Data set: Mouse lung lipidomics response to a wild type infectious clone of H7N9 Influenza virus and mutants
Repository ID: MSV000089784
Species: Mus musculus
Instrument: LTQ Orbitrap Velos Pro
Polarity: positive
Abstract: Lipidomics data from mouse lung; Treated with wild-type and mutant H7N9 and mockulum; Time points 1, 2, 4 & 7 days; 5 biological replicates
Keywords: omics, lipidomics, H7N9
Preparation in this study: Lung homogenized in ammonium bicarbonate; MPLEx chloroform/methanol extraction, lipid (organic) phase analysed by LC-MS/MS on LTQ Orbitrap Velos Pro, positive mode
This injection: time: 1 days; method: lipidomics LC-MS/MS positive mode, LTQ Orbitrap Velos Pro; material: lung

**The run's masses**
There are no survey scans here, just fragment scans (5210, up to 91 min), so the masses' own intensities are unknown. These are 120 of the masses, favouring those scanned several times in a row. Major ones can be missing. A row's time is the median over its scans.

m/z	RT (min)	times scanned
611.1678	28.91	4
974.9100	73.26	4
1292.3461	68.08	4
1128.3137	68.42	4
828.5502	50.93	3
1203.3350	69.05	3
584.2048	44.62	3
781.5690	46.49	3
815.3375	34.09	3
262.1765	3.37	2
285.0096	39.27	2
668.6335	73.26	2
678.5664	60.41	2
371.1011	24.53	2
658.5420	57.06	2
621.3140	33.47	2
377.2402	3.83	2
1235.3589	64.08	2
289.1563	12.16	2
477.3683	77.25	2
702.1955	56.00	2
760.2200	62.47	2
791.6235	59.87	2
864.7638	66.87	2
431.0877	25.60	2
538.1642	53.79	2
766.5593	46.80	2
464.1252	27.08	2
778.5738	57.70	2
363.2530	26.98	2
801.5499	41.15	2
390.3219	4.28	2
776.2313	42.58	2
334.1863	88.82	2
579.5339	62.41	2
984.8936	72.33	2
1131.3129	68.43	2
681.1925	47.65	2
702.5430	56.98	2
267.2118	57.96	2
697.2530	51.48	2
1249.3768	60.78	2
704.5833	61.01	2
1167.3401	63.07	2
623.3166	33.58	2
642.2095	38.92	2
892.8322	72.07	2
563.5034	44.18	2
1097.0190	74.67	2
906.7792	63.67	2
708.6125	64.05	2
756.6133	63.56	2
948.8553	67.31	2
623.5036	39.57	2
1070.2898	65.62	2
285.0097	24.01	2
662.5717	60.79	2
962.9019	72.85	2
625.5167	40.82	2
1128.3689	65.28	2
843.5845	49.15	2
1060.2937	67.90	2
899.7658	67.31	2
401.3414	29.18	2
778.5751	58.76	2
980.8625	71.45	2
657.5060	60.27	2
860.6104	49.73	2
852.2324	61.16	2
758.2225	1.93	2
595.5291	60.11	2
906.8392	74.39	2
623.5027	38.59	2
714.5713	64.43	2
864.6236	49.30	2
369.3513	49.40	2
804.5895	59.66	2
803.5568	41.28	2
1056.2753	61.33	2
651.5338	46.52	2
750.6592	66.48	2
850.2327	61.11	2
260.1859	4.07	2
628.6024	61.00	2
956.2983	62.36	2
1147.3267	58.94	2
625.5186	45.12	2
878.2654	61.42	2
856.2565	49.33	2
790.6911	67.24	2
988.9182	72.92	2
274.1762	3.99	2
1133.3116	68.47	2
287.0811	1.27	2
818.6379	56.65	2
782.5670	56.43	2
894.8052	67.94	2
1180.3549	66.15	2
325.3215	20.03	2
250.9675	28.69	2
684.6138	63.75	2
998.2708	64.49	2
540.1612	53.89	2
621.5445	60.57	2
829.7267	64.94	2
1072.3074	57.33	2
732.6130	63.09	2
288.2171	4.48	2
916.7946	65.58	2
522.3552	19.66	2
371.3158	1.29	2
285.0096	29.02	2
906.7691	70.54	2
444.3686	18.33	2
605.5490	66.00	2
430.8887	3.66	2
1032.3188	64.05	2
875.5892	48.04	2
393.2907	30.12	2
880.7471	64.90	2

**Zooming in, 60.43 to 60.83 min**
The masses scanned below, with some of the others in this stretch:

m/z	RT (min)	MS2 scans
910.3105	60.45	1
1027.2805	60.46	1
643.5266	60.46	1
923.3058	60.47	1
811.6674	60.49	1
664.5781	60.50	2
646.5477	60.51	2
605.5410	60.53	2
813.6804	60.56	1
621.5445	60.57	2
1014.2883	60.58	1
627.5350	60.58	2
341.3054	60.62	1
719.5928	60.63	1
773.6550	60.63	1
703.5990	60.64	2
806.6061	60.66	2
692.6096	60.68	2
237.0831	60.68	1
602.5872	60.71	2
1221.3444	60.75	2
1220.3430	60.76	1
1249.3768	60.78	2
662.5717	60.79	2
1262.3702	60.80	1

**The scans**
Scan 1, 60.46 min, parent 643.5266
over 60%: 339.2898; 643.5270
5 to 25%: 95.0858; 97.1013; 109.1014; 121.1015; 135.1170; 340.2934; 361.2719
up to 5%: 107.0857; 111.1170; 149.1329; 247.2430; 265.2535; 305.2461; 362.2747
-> Tentative composition C39H72NaO5+.
Peak assignments: 95.0858 C7H11+ | 97.1013 C7H13+ | 109.1014 C8H13+ | 111.1170 C8H15+ | 121.1015 C9H13+ | 135.1170 C10H15+ | 149.1329 C11H17+ | 339.2898 C21H39O3+ | 361.2719 C21H38NaO3+ | 643.5270 C39H72NaO5+ (precursor)

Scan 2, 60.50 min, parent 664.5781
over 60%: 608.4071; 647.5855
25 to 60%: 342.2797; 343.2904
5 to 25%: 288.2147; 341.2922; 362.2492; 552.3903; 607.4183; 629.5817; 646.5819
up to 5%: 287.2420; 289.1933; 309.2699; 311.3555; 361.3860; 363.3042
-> Tentative composition C41H76NO5+. What was isolated is the M+2 isotope of that ion.

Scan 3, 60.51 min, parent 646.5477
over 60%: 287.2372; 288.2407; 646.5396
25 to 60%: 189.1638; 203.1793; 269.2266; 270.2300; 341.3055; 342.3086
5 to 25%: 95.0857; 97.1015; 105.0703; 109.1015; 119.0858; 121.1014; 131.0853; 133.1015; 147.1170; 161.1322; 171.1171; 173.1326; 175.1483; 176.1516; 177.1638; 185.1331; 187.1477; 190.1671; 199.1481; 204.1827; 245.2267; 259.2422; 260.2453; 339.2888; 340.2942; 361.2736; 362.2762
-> Tentative composition C41H73O5+.

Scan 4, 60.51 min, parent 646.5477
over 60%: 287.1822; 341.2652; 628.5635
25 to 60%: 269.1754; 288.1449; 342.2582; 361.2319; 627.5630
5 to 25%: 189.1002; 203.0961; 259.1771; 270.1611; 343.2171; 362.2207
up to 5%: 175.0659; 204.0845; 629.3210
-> Tentative composition C41H73O5+. What was isolated is the M+1 isotope of that ion.

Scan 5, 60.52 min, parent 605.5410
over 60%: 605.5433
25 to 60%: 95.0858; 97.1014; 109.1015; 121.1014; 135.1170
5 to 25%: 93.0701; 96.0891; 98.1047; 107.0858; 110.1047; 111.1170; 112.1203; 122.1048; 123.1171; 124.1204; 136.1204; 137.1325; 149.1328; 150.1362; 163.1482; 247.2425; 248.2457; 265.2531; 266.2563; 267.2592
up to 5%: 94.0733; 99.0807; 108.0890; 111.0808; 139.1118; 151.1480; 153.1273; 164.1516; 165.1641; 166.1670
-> Tentative composition C39H71O4+.

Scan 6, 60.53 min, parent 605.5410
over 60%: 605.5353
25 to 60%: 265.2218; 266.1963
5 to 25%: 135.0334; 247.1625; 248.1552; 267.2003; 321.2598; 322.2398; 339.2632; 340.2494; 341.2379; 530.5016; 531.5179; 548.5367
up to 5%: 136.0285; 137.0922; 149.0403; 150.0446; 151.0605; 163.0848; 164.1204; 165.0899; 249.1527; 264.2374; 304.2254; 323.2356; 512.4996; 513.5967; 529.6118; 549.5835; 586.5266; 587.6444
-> Tentative composition C39H71O4+. What was isolated is the M+2 isotope of that ion.

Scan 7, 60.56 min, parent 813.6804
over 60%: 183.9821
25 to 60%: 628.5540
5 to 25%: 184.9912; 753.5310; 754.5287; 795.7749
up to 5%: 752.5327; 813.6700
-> Tentative composition C47H94N2O6P+. This scan alone may not settle the call. Much of the strong signal is not assigned to this ion.

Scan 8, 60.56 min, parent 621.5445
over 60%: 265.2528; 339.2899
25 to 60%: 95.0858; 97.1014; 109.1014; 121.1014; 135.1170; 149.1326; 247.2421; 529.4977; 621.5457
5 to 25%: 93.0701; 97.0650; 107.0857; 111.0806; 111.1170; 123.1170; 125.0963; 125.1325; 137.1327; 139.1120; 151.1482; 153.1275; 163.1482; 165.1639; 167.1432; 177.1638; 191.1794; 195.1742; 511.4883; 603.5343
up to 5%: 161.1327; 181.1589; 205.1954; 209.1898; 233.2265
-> Tentative composition C39H73O5+.
Peak assignments: 93.0701 C7H9+ | 95.0858 C7H11+ | 97.0650 C6H9O+ | 97.1014 C7H13+ | 107.0857 C8H11+ | 109.1014 C8H13+ | 111.0806 C7H11O+ | 111.1170 C8H15+ | 121.1014 C9H13+ | 123.1170 C9H15+ | 125.0963 C8H13O+ | 125.1325 C9H17+ | 135.1170 C10H15+ | 137.1327 C10H17+ | 139.1120 C9H15O+ | 149.1326 C11H17+ | 151.1482 C11H19+ | 153.1275 C10H17O+ | 163.1482 C12H19+ | 165.1639 C12H21+ | 167.1432 C11H19O+ | 177.1638 C13H21+ | 181.1589 C12H21O+ | 191.1794 C14H23+ | 195.1742 C13H23O+ | 205.1954 C15H25+ | 247.2421 C18H31+ | 265.2528 C18H33O+ | 339.2899 C21H39O3+ | 511.4883 C36H63O+ | 529.4977 C36H65O2+ loss of C3H8O3 | 603.5343 C39H71O4+ loss of H2O | 621.5457 C39H73O5+ (precursor)

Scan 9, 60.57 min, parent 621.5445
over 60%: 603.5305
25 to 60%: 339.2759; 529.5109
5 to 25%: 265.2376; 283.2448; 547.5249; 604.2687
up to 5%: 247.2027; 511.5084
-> Ion formula C39H73O5+; adduct and structure open. This scan alone may not settle the call.

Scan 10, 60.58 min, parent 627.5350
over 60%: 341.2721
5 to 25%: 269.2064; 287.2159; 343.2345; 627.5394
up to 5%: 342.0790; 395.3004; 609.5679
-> Ion formula C41H71O4+; adduct and structure open. This scan alone may not settle the call. Much of the strong signal is not assigned to this ion.

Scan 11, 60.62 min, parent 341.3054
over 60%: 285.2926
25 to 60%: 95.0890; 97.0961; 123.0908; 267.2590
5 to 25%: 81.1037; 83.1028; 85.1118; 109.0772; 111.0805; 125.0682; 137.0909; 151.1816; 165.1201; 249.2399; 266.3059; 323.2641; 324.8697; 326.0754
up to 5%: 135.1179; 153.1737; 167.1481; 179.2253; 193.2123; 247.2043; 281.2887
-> Tentative composition C21H41O3+. This scan alone may not settle the call. Much of the strong signal is not assigned to this ion.

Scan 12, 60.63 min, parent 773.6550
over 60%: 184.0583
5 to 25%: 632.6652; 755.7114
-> Tentative composition C44H90N2O6P+. This scan alone may not settle the call. Much of the strong signal is not assigned to this ion.

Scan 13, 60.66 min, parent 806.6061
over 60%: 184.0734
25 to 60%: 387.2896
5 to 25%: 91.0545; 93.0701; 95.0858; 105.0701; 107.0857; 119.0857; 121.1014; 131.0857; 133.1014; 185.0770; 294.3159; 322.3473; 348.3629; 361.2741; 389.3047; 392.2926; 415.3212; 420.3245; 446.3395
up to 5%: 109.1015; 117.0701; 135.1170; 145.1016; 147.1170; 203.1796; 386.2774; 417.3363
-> Tentative composition C47H85NO7P+.
Peak assignments: 91.0545 C7H7+ | 93.0701 C7H9+ | 95.0858 C7H11+ | 105.0701 C8H9+ | 107.0857 C8H11+ | 119.0857 C9H11+ | 121.1014 C9H13+ | 131.0857 C10H11+ | 133.1014 C10H13+ | 184.0734 C5H15NO4P+ | 203.1796 C15H23+ | 294.3159 C20H40N+ | 322.3473 C22H44N+ | 348.3629 C24H46N+ | 361.2741 C23H37O3+ | 387.2896 C25H39O3+ | 389.3047 C25H41O3+ | 392.2926 C20H43NO4P+ | 415.3212 C27H43O3+ | 417.3363 C27H45O3+ | 446.3395 C24H49NO4P+

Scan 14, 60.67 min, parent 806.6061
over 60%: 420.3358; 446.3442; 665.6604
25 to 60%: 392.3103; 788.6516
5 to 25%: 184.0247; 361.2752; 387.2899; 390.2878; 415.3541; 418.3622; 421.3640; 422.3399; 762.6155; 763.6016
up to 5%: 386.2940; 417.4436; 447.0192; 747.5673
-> Tentative composition C47H85NO7P+.

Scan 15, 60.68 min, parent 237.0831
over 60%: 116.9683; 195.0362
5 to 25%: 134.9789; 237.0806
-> Reads as inorganic or metal-containing ion.

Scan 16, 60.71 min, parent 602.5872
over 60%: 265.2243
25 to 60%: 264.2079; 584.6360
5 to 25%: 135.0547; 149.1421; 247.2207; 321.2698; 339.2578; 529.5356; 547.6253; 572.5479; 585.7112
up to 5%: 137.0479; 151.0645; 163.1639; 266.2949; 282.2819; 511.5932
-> Ion formula C40H76NO2+; adduct and structure open. This scan alone may not settle the call. Much of the strong signal is not assigned to this ion.

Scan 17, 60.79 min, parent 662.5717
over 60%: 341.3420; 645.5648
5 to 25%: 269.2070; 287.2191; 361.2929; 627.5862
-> Ion formula C41H76NO5+; adduct and structure open. This scan alone may not settle the call.

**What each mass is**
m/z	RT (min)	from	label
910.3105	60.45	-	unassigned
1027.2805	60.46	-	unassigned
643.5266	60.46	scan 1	tentatively C39H72NaO5+
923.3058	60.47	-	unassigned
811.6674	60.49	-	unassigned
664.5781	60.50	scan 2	perhaps an isotope peak of C41H76NO5+
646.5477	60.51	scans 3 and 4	perhaps an isotope peak of C41H73O5+
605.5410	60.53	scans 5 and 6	perhaps an isotope peak of C39H71O4+
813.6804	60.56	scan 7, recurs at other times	tentatively C47H94N2O6P+ (the spectrum may be mixed) (perhaps background, or a peak's tail)
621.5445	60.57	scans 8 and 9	tentatively C39H73O5+
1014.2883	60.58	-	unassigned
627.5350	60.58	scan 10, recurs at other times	probably C41H71O4+ (the spectrum may be mixed) (perhaps background, or a peak's tail)
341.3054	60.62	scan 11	tentatively C21H41O3+ (the spectrum may be mixed)
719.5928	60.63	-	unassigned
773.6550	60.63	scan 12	tentatively C44H90N2O6P+ (the spectrum may be mixed)
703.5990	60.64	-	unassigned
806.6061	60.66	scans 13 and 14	tentatively C47H85NO7P+
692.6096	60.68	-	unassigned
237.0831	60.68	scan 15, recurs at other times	probably an inorganic or metal-containing ion (perhaps background, or a peak's tail)
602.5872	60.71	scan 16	probably C40H76NO2+ (the spectrum may be mixed)
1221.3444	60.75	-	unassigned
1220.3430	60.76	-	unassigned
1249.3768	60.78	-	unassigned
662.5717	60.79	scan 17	probably C41H76NO5+
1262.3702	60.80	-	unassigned